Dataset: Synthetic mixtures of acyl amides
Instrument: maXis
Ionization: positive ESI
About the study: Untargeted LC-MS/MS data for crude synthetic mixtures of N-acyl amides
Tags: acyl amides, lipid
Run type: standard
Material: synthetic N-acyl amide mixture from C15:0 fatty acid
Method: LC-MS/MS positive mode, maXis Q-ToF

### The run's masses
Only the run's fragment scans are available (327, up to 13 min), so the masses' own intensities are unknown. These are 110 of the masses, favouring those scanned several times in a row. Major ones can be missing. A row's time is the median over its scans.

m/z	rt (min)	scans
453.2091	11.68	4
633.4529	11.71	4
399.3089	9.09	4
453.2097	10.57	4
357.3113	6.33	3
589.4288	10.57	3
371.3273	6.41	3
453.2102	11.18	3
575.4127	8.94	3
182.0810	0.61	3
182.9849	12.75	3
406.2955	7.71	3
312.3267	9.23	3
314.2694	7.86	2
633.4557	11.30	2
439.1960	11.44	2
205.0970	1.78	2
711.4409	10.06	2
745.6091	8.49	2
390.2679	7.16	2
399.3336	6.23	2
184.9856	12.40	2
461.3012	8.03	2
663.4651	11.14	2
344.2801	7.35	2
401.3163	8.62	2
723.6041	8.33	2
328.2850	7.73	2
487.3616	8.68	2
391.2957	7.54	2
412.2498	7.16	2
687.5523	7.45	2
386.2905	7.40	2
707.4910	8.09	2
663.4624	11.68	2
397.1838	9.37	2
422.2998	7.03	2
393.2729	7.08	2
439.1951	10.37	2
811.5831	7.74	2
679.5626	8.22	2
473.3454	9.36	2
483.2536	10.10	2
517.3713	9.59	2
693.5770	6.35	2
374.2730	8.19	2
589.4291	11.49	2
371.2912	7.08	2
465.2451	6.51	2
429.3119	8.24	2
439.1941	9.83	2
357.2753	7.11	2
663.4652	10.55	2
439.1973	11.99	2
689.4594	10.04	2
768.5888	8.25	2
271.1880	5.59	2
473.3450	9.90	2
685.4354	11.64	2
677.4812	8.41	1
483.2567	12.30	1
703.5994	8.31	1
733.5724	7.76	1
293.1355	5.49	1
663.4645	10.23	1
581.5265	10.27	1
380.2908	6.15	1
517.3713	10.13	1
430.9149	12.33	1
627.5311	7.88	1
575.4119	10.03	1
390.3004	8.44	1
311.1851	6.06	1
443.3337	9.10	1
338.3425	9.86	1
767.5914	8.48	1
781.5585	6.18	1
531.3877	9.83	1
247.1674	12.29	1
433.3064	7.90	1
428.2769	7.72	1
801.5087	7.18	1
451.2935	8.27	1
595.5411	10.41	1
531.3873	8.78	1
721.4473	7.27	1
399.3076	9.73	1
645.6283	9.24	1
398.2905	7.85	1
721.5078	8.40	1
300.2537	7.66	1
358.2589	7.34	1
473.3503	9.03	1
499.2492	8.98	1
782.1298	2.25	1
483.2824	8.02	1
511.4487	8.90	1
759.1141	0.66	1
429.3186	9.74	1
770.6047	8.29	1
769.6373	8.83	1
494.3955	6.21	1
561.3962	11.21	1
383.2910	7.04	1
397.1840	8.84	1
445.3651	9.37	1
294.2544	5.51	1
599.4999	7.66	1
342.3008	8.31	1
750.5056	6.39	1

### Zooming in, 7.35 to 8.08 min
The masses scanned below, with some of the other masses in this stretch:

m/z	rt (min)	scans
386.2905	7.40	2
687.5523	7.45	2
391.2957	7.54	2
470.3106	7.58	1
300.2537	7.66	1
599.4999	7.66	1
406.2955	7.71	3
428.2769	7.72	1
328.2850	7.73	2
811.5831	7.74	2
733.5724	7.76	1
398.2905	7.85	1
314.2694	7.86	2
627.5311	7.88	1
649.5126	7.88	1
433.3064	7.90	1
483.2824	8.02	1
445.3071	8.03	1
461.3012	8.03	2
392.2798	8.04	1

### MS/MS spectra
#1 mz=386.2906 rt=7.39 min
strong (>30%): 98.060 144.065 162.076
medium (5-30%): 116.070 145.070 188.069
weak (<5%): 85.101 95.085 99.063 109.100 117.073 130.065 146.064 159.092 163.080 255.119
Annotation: Ion C21H40NO5+, likely [M+H]+ of C21H39NO5; structure open. (p = 1.00).
Candidates for C21H39NO5 [M+H]+, with the chance of each:
  0.10 aminoadipic acid-C15:0, CCCCCCCCCCCCCCC(=O)NC(CCCC(=O)O)C(=O)O (in silico)
  0.90 not listed
Annotated peaks:
  162.076 = C6H12NO4+
  144.065 = C6H10NO3+
  116.070 = C5H10NO2+
  98.060 = C5H8NO+

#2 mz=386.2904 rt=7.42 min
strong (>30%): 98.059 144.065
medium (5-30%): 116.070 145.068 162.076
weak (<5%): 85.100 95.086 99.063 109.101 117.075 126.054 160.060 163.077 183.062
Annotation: Ion C21H40NO5+, likely [M+H]+ of C21H39NO5; structure open. (p = 1.00).
Candidates for C21H39NO5 [M+H]+, with the chance of each:
  0.10 aminoadipic acid-C15:0, CCCCCCCCCCCCCCC(=O)NC(CCCC(=O)O)C(=O)O (in silico)
  0.90 not listed
Annotated peaks:
  162.076 = C6H12NO4+
  144.065 = C6H10NO3+
  116.070 = C5H10NO2+
  98.059 = C5H8NO+
  95.086 = C7H11+

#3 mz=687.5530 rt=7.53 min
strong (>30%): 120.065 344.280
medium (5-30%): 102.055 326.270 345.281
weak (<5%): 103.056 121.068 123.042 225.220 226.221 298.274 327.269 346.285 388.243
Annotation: Small ions: 120.065 C4H10NO3+, 102.055 C4H8NO2+. Tentative formulas, best first: C38H75N2O8+ 0.46. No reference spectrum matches.

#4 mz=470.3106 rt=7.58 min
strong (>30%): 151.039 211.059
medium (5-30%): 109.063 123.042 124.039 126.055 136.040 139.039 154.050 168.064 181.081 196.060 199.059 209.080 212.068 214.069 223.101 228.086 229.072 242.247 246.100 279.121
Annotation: Small ions: 139.039 C7H7O3+, 126.055 C6H8NO2+, 124.039 C6H6NO2+. No confident formula. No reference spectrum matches.

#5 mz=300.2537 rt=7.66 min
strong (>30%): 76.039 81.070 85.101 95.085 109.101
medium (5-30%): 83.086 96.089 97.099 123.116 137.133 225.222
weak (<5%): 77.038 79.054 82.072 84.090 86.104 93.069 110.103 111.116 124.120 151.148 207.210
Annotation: The ion is C17H34NO3+. (p = 1.00). Class: Carboxylic acids and derivatives.
Annotated peaks:
  137.133 = C10H17+
  123.116 = C9H15+
  109.101 = C8H13+
  95.085 = C7H11+
  85.101 = C6H13+
  83.086 = C6H11+
  81.070 = C6H9+
  76.039 = C2H6NO2+

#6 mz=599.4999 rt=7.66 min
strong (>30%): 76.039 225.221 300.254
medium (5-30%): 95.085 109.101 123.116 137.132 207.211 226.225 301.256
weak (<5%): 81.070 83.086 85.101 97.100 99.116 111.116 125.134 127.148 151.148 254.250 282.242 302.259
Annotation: Ion formula probably C34H67N2O6+. This ion alone may not settle the call.

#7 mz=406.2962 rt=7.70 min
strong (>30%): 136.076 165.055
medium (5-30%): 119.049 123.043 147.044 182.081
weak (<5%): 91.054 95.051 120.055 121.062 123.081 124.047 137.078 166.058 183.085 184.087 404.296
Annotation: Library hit: Tyr-C15:0; C24H39NO4; [M+H]+; CCCCCCCCCCCCCCC(=O)NC(Cc1ccc(O)cc1)C(=O)O. The spectrum does not place double bonds or branches. (Organic acids and derivatives / Carboxylic acids and derivatives).
Annotated peaks:
  182.081 = C9H12NO3+
  165.055 = C9H9O3+
  147.044 = C9H7O2+
  136.076 = C8H10NO+
  119.049 = C8H7O+
  91.054 = C7H7+

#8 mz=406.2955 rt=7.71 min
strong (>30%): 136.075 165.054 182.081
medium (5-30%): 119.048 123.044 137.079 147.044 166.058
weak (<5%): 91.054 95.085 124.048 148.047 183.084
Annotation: Tyr-C15:0, C24H39NO4, [M+H]+, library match (level 2). SMILES CCCCCCCCCCCCCCC(=O)NC(Cc1ccc(O)cc1)C(=O)O Chain, branch and double-bond positions are not determined. (Organic acids and derivatives > Carboxylic acids and derivatives).
Annotated peaks:
  182.081 = C9H12NO3+
  165.054 = C9H9O3+
  147.044 = C9H7O2+
  136.075 = C8H10NO+
  119.048 = C8H7O+
  95.085 = C7H11+
  91.054 = C7H7+

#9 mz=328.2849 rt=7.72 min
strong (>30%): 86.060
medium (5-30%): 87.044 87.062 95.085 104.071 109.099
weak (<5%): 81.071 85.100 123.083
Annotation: The ion is C19H38NO3+. (p = 1.00). Class: Fatty Acyls.
Annotated peaks:
  104.071 = C4H10NO2+
  95.085 = C7H11+
  87.044 = C4H7O2+
  86.060 = C4H8NO+

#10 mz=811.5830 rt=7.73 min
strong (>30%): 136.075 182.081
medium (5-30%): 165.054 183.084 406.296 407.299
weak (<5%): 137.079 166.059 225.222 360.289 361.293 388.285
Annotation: Elutes with scan 7, and together they fit one molecule, C24H39NO4, as [M+H]+ there and [2M+H]+ here. Tentatively Tyr-C15:0, CCCCCCCCCCCCCCC(=O)NC(Cc1ccc(O)cc1)C(=O)O or a related isomer (C24H39NO4, [2M+H]+). This ion alone may not settle the call. (p = 0.60).
Annotated peaks:
  406.296 = C27H38N2O+•
  182.081 = C9H12NO3+
  165.054 = C9H9O3+
  136.075 = C8H10NO+

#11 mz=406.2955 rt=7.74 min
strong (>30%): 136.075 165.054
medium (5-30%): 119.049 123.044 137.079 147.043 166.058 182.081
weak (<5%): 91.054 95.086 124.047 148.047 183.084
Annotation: C24H39NO4, seen as [M+H]+. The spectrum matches Tyr-C15:0, C(CCCCCCCCCCCCC)C(=O)NC(Cc1ccc(O)cc1)C(=O)O (MSI level 2). Chain, branch and double-bond positions are not determined. (Carboxylic acids and derivatives).
Annotated peaks:
  182.081 = C9H12NO3+
  165.054 = C9H9O3+
  147.043 = C9H7O2+
  136.075 = C8H10NO+
  119.049 = C8H7O+
  95.086 = C7H11+
  91.054 = C7H7+

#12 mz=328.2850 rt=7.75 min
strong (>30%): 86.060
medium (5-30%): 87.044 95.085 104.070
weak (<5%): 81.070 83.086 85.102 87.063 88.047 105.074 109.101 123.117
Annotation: The ion is C19H38NO3+. (p = 1.00). Class: Fatty Acyls.
Annotated peaks:
  109.101 = C8H13+
  104.070 = C4H10NO2+
  95.085 = C7H11+
  87.044 = C4H7O2+
  86.060 = C4H8NO+

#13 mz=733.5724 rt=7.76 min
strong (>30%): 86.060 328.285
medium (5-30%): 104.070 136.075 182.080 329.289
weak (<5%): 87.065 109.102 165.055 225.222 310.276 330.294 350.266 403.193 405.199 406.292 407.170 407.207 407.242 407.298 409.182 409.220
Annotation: Small ions: 136.075 C8H10NO+, 104.070 C4H10NO2+, 86.060 C4H8NO+. No confident formula. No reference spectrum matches.

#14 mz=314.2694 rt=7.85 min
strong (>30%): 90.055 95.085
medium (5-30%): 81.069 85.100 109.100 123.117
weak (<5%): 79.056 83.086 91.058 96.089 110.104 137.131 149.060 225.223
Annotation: Level 2: C18H35NO3 | [M+H]+ | CCCCCCCCCCCCCCC(=O)NC(C)C(=O)O Branching and double-bond position are not determined by this spectrum.
Annotated peaks:
  123.117 = C9H15+
  109.100 = C8H13+
  95.085 = C7H11+
  90.055 = C3H8NO2+
  85.100 = C6H13+
  83.086 = C6H11+
  81.069 = C6H9+

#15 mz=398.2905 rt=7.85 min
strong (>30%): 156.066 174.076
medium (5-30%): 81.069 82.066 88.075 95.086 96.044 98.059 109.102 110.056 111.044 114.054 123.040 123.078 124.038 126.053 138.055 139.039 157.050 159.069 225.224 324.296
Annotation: A weak lead: FA 18:1 amide of aspartic acid, C22H39NO5, [M+H]+. This scan alone may not settle the call. (p = 0.51).
Annotated peaks:
  174.076 = C7H12NO4+
  157.050 = C7H9O4+
  156.066 = C7H10NO3+
  139.039 = C7H7O3+
  138.055 = C7H8NO2+
  124.038 = C6H6NO2+
  114.054 = C5H8NO2+
  111.044 = C6H7O2+
  109.102 = C8H13+
  98.059 = C5H8NO+
  96.044 = C5H6NO+
  95.086 = C7H11+
  88.075 = C4H10NO+

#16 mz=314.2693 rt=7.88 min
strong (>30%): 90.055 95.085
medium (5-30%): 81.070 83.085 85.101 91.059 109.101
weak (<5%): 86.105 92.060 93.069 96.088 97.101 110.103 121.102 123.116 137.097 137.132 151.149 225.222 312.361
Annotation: [M+H]+ of C18H35NO3; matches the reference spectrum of CCCCCCCCCCCCCCC(=O)NC(C)C(=O)O. Chain isomers are possible.
Annotated peaks:
  137.132 = C10H17+
  123.116 = C9H15+
  121.102 = C9H13+
  109.101 = C8H13+
  97.101 = C7H13+
  95.085 = C7H11+
  90.055 = C3H8NO2+
  85.101 = C6H13+
  83.085 = C6H11+
  81.070 = C6H9+

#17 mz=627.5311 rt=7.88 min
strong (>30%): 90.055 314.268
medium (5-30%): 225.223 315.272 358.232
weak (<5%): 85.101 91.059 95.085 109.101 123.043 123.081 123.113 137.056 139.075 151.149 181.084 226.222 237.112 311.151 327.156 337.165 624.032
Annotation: Appears at about the same time as scan 14, and the two masses fit one molecule, C18H35NO3, as [M+H]+ there and [2M+H]+ here. So this ion is probably C36H71N2O6+.
Annotated peaks:
  314.268 = C18H36NO3+
  137.056 = C3H9N2O4+
  109.101 = C8H13+
  95.085 = C7H11+
  90.055 = C3H8NO2+

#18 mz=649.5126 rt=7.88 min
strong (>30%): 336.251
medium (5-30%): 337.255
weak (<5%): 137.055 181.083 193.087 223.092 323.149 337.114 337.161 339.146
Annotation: Elutes with scan 14, and the two masses fit one molecule, C18H35NO3, as [M+H]+ there and [2M+Na]+ here. So this ion is probably C36H70N2NaO6+.
Annotated peaks:
  336.251 = C18H35NNaO3+

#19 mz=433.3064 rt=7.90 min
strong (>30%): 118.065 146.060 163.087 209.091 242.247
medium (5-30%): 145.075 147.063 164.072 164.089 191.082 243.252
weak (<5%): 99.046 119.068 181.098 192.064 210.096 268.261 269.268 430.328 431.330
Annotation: Ion formula probably C25H41N2O4+. This ion alone may not settle the call. (p = 0.50).
Annotated peaks:
  242.247 = C15H32NO+
  191.082 = C10H11N2O2+
  163.087 = C9H11N2O+
  146.060 = C9H8NO+
  118.065 = C8H8N+

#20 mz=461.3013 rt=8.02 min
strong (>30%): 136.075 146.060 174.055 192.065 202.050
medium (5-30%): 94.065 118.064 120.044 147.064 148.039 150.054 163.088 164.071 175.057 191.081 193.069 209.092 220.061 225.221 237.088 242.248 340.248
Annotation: Small ions: 150.054 C8H8NO2+, 136.075 C8H10NO+, 94.065 C6H8N+. Commonly read as 136.075 (tyrosine immonium), though other structures fit. No confident formula. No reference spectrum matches.

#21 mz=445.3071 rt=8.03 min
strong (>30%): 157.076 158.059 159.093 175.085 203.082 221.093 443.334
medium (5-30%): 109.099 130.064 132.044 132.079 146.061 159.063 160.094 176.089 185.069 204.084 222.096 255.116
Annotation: Ion formula probably C26H41N2O4+. (p = 0.66).
Annotated peaks:
  203.082 = C11H11N2O2+
  175.085 = C10H11N2O+
  158.059 = C10H8NO+
  157.076 = C10H9N2+
  132.044 = C8H6NO+
  130.064 = C9H8N+

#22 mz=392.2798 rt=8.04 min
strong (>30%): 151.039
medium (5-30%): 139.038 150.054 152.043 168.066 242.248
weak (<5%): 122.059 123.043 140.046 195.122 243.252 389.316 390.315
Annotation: Tentative formulas, best first: C23H38NO4+ 0.87. If right, neutral C23H37NO4, [M+H]+. If C23H38NO4+: peaks explained: 242.248 C15H32NO+, 168.066 C8H10NO3+, 151.039 C8H7O3+, 150.054 C8H8NO2+, 139.038 C7H7O3+. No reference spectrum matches.

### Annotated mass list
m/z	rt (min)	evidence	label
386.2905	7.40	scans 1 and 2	probably C21H39NO5 [M+H]+
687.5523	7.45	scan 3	not assigned
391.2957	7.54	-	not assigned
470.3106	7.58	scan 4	not assigned
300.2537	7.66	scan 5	C17H34NO3+
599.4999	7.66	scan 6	tentatively C34H67N2O6+
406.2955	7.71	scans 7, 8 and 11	putatively Tyr-C15:0 or an isomer, C24H39NO4 [M+H]+
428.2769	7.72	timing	probably [M+Na]+ of the molecule that gives 406.2955 (putatively Tyr-C15:0 or an isomer)
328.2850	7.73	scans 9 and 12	C19H38NO3+
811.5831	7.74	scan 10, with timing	probably [2M+H]+ of the molecule that gives 406.2955 (putatively Tyr-C15:0 or an isomer)
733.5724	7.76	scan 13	not assigned
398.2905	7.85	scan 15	tentatively FA 18:1 amide of aspartic acid, C22H39NO5 [M+H]+
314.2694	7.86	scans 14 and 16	putatively CCCCCCCCCCCCCCC(=O)NC(C)C(=O)O or an isomer, C18H35NO3 [M+H]+
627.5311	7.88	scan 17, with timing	probably [2M+H]+ of the molecule that gives 314.2694 (putatively CCCCCCCCCCCCCCC(=O)NC(C)C(=O)O or an isomer)
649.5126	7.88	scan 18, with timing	probably [2M+Na]+ of the molecule that gives 314.2694 (putatively CCCCCCCCCCCCCCC(=O)NC(C)C(=O)O or an isomer)
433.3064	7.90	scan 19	tentatively C25H41N2O4+
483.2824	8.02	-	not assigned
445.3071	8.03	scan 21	tentatively C26H41N2O4+
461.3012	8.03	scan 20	not assigned
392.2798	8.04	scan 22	not assigned

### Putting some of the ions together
- At 7.71 min, 3 masses probably come from one molecule, putatively Tyr-C15:0 or an isomer (C24H39NO4): 406.2955 [M+H]+, 428.2769 [M+Na]+ and 811.5831 [2M+H]+.
- At 7.86 min, 3 masses probably come from one molecule, putatively CCCCCCCCCCCCCCC(=O)NC(C)C(=O)O or an isomer (C18H35NO3): 314.2694 [M+H]+, 627.5311 [2M+H]+ and 649.5126 [2M+Na]+.